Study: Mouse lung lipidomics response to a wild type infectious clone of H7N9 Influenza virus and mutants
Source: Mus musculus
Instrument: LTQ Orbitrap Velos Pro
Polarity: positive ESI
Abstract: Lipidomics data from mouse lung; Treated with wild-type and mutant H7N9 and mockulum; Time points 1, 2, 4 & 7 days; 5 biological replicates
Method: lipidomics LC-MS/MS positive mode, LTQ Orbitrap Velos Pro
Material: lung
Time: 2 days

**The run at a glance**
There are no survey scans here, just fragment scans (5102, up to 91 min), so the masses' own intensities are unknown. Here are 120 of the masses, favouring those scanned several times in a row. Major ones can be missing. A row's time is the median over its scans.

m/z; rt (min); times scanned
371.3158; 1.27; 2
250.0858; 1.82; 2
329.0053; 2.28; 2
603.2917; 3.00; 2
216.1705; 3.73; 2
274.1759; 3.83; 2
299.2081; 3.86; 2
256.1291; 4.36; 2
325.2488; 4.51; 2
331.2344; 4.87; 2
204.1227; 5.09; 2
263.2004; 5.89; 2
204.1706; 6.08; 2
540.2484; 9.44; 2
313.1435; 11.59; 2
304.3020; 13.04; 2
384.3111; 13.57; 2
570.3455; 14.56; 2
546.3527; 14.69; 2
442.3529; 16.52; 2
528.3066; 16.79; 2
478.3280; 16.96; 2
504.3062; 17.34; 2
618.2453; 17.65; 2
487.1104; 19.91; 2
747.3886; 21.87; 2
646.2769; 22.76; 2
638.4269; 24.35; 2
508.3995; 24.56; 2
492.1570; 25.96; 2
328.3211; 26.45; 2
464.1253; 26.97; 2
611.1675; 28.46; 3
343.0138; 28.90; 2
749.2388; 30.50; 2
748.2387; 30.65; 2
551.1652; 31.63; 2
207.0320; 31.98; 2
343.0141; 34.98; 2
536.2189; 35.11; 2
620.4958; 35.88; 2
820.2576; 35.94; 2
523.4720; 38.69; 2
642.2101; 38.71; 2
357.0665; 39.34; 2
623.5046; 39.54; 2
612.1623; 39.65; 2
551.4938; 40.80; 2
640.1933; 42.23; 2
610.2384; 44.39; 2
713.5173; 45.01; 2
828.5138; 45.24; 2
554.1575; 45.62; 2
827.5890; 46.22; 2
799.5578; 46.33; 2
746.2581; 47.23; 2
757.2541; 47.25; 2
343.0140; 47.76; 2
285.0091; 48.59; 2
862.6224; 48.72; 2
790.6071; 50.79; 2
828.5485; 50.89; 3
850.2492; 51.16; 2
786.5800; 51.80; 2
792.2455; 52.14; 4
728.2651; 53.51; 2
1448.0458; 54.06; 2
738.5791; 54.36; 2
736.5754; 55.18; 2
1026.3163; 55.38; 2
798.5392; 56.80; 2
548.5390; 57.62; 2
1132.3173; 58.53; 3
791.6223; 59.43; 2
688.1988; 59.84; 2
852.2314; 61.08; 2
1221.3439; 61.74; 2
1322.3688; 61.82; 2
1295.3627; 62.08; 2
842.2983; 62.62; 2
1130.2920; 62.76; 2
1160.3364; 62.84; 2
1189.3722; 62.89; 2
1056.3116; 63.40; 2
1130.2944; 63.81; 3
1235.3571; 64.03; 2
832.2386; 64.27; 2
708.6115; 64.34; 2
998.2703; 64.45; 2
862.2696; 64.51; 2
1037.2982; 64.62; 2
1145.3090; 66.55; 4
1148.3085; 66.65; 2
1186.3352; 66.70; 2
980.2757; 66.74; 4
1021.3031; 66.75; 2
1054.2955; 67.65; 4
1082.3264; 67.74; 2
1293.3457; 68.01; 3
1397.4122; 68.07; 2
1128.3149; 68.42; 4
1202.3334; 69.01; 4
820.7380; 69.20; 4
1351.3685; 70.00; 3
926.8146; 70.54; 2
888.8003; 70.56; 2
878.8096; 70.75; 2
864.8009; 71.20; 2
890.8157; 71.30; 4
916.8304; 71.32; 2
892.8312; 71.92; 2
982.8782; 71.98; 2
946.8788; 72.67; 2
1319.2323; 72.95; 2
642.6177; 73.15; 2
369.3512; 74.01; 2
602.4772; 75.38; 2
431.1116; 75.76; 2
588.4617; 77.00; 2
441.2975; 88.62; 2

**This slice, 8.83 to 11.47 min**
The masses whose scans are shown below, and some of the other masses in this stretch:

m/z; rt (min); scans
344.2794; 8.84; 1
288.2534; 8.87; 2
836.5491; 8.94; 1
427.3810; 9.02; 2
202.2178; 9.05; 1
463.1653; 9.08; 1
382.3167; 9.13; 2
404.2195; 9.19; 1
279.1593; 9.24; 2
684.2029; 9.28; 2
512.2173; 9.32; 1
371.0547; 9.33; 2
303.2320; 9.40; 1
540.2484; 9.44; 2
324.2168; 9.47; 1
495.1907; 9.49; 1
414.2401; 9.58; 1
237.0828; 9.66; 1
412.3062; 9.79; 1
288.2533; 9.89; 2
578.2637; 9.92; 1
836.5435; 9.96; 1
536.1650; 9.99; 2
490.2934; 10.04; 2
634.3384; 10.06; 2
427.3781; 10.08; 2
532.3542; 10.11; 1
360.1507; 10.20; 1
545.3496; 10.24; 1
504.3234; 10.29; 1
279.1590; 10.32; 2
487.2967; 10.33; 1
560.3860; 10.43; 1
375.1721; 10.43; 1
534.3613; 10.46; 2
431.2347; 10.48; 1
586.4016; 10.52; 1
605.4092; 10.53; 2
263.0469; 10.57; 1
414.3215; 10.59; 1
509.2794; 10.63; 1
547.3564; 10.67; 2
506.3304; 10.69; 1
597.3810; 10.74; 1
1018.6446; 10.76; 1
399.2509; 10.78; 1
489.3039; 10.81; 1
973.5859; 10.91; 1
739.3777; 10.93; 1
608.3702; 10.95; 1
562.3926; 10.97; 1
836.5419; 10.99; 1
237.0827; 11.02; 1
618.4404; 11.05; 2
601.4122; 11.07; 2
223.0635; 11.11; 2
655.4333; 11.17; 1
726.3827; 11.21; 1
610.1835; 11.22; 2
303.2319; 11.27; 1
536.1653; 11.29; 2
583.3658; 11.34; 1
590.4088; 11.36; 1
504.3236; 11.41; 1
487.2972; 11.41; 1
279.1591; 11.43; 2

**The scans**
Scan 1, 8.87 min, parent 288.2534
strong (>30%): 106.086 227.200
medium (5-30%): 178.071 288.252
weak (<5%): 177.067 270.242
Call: Likely Lauryl diethanolamide, CCCCCCCCCCCC(=O)N(CCO)CCO or a close isomer (C16H33NO3, [M+H]+). Confidence 0.83. Likely class: Fatty Acyls.
Peaks:
- 106.086: C4H12NO2+
- 227.200: C14H27O2+
- 270.242: C16H32NO2+
- 288.252: C16H34NO3+ (precursor)
Ranked candidates for C16H33NO3 [M+H]+:
- Lauryl diethanolamide, CCCCCCCCCCCC(=O)N(CCO)CCO, p=0.43
- other, p=0.57

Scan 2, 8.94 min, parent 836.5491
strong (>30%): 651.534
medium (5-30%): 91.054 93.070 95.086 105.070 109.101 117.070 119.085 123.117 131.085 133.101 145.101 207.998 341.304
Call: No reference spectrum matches. No confident formula. Small ions: 145.101 C11H13+, 133.101 C10H13+, 131.085 C10H11+, 123.117 C9H15+, 119.085 C9H11+, 117.070 C9H9+, 109.101 C8H13+, 105.070 C8H9+, 95.086 C7H11+, 93.070 C7H9+, 91.054 C7H7+.

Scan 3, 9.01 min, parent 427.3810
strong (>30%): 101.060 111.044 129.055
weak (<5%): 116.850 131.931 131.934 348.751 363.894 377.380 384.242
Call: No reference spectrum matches. No confident formula. Small ions: 129.055 C6H9O3+, 111.044 C6H7O2+, 101.060 C5H9O2+.

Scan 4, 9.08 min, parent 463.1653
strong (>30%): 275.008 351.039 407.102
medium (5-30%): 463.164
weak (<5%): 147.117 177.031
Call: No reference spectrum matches. Formula candidates: C29H23N2O4+, score 0.19.

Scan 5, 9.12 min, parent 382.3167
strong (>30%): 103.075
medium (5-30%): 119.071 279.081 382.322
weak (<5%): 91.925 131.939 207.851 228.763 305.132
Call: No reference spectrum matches. No confident formula. Small ions: 119.071 C5H11O3+, 103.075 C5H11O2+.

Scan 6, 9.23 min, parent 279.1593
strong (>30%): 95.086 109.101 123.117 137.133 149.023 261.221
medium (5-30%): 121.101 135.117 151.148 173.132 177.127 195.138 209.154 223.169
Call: Likely formula C16H22O4 ([M+H]+, ion C16H23O4+). Confidence 0.95. Likely class: Benzene and substituted derivatives.
Peaks:
- 95.086: C7H11+
- 109.101: C8H13+
- 121.101: C9H13+
- 123.117: C9H15+
- 135.117: C10H15+
- 137.133: C10H17+
- 149.023: C8H5O3+
- 151.148: C11H19+
- 173.132: C13H17+
- 177.127: C12H17O+
- 195.138: C12H19O2+
- 209.154: C13H21O2+
- 223.169: C14H23O2+

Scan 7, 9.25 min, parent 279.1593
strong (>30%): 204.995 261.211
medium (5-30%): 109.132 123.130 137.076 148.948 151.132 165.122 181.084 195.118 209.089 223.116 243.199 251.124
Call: The ion is C16H23O4+. A better scan would help confirm this. Much of the strong signal is not assigned to this ion.

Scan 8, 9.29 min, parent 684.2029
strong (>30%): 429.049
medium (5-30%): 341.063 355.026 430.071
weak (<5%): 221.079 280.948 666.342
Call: Likely siloxane background ion. A better scan would help confirm this. Confidence 0.93.

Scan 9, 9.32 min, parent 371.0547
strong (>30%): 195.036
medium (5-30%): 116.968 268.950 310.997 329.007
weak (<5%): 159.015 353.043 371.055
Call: Likely metal adduct ion. Confidence 0.78.

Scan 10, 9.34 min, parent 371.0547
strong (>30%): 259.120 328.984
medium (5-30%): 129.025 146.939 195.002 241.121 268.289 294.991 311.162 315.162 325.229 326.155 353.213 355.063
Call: Likely metal adduct ion. A better scan would help confirm this. Confidence 0.76.

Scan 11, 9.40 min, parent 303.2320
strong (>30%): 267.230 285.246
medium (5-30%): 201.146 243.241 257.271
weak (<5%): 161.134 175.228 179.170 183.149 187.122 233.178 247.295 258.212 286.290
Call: Best ion formula, uncertain: C20H31O2+. A better scan would help confirm this. Much of the strong signal is not assigned to this ion.

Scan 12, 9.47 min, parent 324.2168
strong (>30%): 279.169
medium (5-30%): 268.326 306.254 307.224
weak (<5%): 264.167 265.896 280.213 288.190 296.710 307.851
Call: Best ion formula, uncertain: C18H30NO4+. A better scan would help confirm this. Much of the strong signal is not assigned to this ion.

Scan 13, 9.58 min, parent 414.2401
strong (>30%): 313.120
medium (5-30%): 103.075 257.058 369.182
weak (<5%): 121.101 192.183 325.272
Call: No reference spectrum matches. No confident formula. Losses from the precursor: C2H7N to 369.182. Small ions: 103.075 C5H11O2+.

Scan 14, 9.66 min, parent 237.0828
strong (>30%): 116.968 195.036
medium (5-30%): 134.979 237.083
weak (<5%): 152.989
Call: Likely inorganic or metal-containing ion. Confidence 0.93.

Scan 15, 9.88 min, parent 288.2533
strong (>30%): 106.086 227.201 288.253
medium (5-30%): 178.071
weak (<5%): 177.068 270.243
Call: Likely Lauryl diethanolamide, CCCCCCCCCCCC(=O)N(CCO)CCO or a close isomer (C16H33NO3, [M+H]+). Confidence 0.83. Likely class: Fatty Acyls.
Peaks:
- 106.086: C4H12NO2+
- 227.201: C14H27O2+
- 288.253: C16H34NO3+ (precursor)
Ranked candidates for C16H33NO3 [M+H]+:
- Lauryl diethanolamide, CCCCCCCCCCCC(=O)N(CCO)CCO, p=0.43
- other, p=0.57

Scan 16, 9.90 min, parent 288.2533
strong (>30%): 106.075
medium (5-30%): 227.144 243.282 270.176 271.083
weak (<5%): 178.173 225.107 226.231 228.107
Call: Best ion formula, uncertain: C16H34NO3+. Much of the strong signal is not assigned to this ion.

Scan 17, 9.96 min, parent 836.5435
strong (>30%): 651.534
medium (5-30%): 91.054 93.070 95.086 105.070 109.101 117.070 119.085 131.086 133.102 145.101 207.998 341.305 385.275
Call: PS 40:6, C46H78NO10P, [M+H]+; phosphatidylserine by its class-specific fragments.
Peaks:
- 91.054: C7H7+
- 93.070: C7H9+
- 95.086: C7H11+
- 105.070: C8H9+
- 109.101: C8H13+
- 117.070: C9H9+
- 119.085: C9H11+
- 131.086: C10H11+
- 133.102: C10H13+
- 145.101: C11H13+
- 341.305: C21H41O3+
- 385.275: C25H37O3+

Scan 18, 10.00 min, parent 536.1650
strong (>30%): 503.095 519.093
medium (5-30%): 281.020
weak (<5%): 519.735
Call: Likely siloxane background ion. A better scan would help confirm this. Confidence 0.93.

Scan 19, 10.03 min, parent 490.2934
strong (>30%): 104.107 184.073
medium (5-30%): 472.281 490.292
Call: Fragments are those of a lysophosphatidylcholine. Mass fits LPC 16:3, C24H44NO7P, as [M+H]+.
Peaks:
- 104.107: C5H14NO+
- 184.073: C5H15NO4P+
- 472.281: C24H43NO6P+
- 490.292: C24H45NO7P+ (precursor)

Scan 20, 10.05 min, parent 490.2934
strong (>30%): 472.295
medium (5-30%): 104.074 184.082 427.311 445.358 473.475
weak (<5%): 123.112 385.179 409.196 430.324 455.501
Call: The ion is C24H45NO7P+. A better scan would help confirm this. Much of the strong signal is not assigned to this ion.

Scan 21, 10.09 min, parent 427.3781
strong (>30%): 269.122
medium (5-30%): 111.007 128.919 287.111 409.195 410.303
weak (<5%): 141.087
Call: The ion is C26H51O4+. A better scan would help confirm this. Much of the strong signal is not assigned to this ion.

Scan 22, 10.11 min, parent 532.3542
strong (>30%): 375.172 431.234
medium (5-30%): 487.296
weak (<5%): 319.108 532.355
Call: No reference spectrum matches. Formula candidates: C31H51NO4P+, score 0.81. The first would be C31H50NO4P as [M+H]+. Under C31H51NO4P+: peaks explained: 487.296 C29H44O4P+, 431.234 C25H36O4P+, 375.172 C21H28O4P+. Losses from the precursor: C2H7N to 487.296.

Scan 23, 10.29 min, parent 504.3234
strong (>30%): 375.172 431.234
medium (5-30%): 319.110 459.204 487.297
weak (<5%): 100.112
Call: Best ion formula, uncertain: C29H47NO4P+. Confidence 0.59.
Peaks:
- 319.110: C17H20O4P+
- 375.172: C21H28O4P+
- 431.234: C25H36O4P+
- 487.297: C29H44O4P+
Ranked candidates for C29H43O4P [M+NH4]+:
- CC(C)(C)c1cc2c(c(C(C)(C)C)c1)OP(=O)(O)Oc1c(cc(C(C)(C)C)cc1C(C)(C)C)C2, p=0.46
- other, p=0.54

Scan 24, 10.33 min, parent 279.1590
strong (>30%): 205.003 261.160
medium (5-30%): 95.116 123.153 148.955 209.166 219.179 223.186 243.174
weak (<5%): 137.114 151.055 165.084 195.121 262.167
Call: The ion is C16H23O4+. A better scan would help confirm this. Much of the strong signal is not assigned to this ion.

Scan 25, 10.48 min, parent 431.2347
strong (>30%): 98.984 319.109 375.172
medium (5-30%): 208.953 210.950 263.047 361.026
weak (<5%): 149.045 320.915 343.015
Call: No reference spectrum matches. Formula candidates: C25H36O4P+, score 0.10. Losses from the precursor: C4H8 to 375.172.

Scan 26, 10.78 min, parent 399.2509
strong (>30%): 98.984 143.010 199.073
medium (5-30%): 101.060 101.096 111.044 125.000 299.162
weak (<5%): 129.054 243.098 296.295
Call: Tentative: Tri(butoxyethyl)phosphate (C18H39O7P, [M+H]+), CCCCOCCOP(=O)(OCCOCCCC)OCCOCCCC, or a close isomer.
Peaks:
- 125.000: C2H6O4P+
- 143.010: C2H8O5P+
- 199.073: C6H16O5P+
- 243.098: C8H20O6P+
- 299.162: C12H28O6P+

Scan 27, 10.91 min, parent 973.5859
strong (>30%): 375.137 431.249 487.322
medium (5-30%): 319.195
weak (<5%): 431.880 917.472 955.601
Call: Best ion formula, uncertain: C58H87O8P2+. This ion alone may not settle the call. Confidence 0.69.
Peaks:
- 487.322: C33H43O3+

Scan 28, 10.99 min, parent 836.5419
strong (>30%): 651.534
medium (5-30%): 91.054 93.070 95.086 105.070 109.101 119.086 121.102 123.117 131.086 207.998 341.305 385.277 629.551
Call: Lipid: PS 40:6 (C46H78NO10P, [M+H]+).
Peaks:
- 91.054: C7H7+
- 93.070: C7H9+
- 95.086: C7H11+
- 105.070: C8H9+
- 109.101: C8H13+
- 119.086: C9H11+
- 121.102: C9H13+
- 123.117: C9H15+
- 131.086: C10H11+
- 341.305: C21H41O3+
- 629.551: C41H73O4+

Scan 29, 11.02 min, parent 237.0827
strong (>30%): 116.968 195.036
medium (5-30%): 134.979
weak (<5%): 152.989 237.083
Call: Likely inorganic or metal-containing ion. Confidence 0.93.

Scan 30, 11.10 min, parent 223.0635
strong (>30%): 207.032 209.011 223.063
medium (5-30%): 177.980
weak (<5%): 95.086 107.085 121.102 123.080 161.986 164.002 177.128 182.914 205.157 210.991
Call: Likely siloxane background ion. Confidence 0.95.

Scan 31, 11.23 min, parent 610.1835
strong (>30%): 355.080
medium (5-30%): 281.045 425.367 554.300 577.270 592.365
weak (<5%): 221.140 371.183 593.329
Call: Likely siloxane background ion. A better scan would help confirm this. Confidence 0.93.

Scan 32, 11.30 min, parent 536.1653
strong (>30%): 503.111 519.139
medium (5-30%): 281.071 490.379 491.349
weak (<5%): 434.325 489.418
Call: Likely siloxane background ion. A better scan would help confirm this. Confidence 0.93.

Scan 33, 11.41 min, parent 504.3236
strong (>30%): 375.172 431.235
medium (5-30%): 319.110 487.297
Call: Best ion formula, uncertain: C29H47NO4P+. Confidence 0.59.
Peaks:
- 319.110: C17H20O4P+
- 375.172: C21H28O4P+
- 431.235: C25H36O4P+
- 487.297: C29H44O4P+
Ranked candidates for C29H43O4P [M+NH4]+:
- CC(C)(C)c1cc2c(c(C(C)(C)C)c1)OP(=O)(O)Oc1c(cc(C(C)(C)C)cc1C(C)(C)C)C2, p=0.46
- other, p=0.54

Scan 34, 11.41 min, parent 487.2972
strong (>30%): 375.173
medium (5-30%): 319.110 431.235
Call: Likely formula C29H43O4P ([M+H]+, ion C29H44O4P+). Confidence 0.94. Likely class: Organic phosphoric acids and derivatives.
Peaks:
- 319.110: C17H20O4P+
- 375.173: C21H28O4P+
- 431.235: C25H36O4P+
Ranked candidates for C29H43O4P [M+H]+:
- CC(C)(C)c1cc2c(c(C(C)(C)C)c1)OP(=O)(O)Oc1c(cc(C(C)(C)C)cc1C(C)(C)C)C2, p=0.52
- CC(C)(C)c1ccc2c(C(C)(C)C)c1Cc1c(C(C)(C)C)ccc(c1C(C)(C)C)OP(=O)(O)O2, p=0.04
- COP1(=O)Oc2c(cc(C(C)(C)C)cc2C(C)(C)C)-c2cc(C(C)(C)C)cc(C(C)(C)C)c2O1, p=0.04
- CC(C)(C)c1cc2c(c(C(C)(C)C)c1)Cc1c(cc(C(C)(C)C)cc1C(C)(C)C)OP(=O)(O)O2, p=0.04
- other, p=0.36

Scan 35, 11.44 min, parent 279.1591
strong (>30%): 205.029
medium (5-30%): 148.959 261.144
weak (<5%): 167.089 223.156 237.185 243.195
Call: Best ion formula, uncertain: C16H23O4+. A better scan would help confirm this. Much of the strong signal is not assigned to this ion.

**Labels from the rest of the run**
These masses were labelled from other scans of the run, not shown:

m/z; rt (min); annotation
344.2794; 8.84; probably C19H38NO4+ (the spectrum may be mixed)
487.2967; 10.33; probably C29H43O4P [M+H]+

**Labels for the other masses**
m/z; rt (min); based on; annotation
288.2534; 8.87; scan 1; likely Lauryl diethanolamide or an isomer, C16H33NO3 [M+H]+, usually a lab contaminant
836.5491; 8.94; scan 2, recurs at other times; unassigned (perhaps background, or a peak's tail)
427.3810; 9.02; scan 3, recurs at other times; unassigned (perhaps background, or a peak's tail)
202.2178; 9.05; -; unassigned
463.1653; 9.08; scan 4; unassigned
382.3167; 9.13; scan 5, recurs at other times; unassigned (perhaps background, or a peak's tail)
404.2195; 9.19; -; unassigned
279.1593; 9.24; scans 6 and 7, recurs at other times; probably C16H22O4 [M+H]+ (perhaps background, or a peak's tail)
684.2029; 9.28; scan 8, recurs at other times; probably a siloxane background ion (perhaps background, or a peak's tail)
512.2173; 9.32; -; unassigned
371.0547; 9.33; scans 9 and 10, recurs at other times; probably a metal adduct ion (perhaps background, or a peak's tail)
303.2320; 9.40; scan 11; tentatively C20H31O2+ (the spectrum may be mixed)
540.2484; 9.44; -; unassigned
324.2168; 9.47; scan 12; tentatively C18H30NO4+ (the spectrum may be mixed)
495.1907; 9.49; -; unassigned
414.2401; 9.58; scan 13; unassigned
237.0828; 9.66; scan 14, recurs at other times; probably an inorganic or metal-containing ion (perhaps background, or a peak's tail)
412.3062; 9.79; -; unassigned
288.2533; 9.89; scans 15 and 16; likely Lauryl diethanolamide or an isomer, C16H33NO3 [M+H]+, usually a lab contaminant
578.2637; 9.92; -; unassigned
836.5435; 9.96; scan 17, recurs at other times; PS 40:6, C46H78NO10P [M+H]+ (perhaps background, or a peak's tail)
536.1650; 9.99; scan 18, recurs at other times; probably a siloxane background ion (perhaps background, or a peak's tail)
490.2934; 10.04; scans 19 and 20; LPC 16:3, C24H44NO7P [M+H]+
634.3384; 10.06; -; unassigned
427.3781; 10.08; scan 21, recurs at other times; probably C26H51O4+ (the spectrum may be mixed) (perhaps background, or a peak's tail)
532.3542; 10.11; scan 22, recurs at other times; unassigned (perhaps background, or a peak's tail)
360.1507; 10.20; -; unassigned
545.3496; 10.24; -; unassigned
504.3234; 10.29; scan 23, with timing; probably [M+NH4]+ of the molecule that gives 487.2967 (C29H43O4P)
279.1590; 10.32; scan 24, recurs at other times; probably C16H23O4+ (the spectrum may be mixed) (perhaps background, or a peak's tail)
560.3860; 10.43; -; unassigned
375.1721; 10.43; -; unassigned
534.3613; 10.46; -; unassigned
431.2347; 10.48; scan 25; unassigned
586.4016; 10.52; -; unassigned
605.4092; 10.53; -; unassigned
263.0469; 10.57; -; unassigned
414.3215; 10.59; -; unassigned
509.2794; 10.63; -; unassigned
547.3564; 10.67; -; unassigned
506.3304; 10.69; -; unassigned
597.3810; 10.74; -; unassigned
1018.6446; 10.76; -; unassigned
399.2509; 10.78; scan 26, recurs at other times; tentatively Tri(butoxyethyl)phosphate or an isomer, C18H39O7P [M+H]+, usually a lab contaminant (perhaps background, or a peak's tail)
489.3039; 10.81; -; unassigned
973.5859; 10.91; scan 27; tentatively C58H87O8P2+
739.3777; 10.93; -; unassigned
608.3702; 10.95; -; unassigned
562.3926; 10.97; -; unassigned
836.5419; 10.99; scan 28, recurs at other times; PS 40:6, C46H78NO10P [M+H]+ (perhaps background, or a peak's tail)
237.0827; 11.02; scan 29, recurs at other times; probably an inorganic or metal-containing ion (perhaps background, or a peak's tail)
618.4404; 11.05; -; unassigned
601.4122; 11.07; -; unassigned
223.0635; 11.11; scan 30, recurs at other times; probably a siloxane background ion (perhaps background, or a peak's tail)
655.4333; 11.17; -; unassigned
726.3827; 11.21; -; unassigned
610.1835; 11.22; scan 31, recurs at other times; probably a siloxane background ion (perhaps background, or a peak's tail)
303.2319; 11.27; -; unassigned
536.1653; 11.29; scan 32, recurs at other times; probably a siloxane background ion (perhaps background, or a peak's tail)
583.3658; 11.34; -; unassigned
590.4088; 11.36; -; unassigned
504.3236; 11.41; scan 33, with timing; probably [M+NH4]+ of the molecule that gives 487.2972 (C29H43O4P)
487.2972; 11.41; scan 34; probably C29H43O4P [M+H]+
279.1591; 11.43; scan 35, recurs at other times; tentatively C16H23O4+ (the spectrum may be mixed) (perhaps background, or a peak's tail)

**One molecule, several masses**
- At 10.33 min, 2 masses probably come from one molecule, C29H43O4P: 487.2967 [M+H]+ and 504.3234 [M+NH4]+.
- At 11.41 min, 2 masses probably come from one molecule, C29H43O4P: 487.2972 [M+H]+ and 504.3236 [M+NH4]+.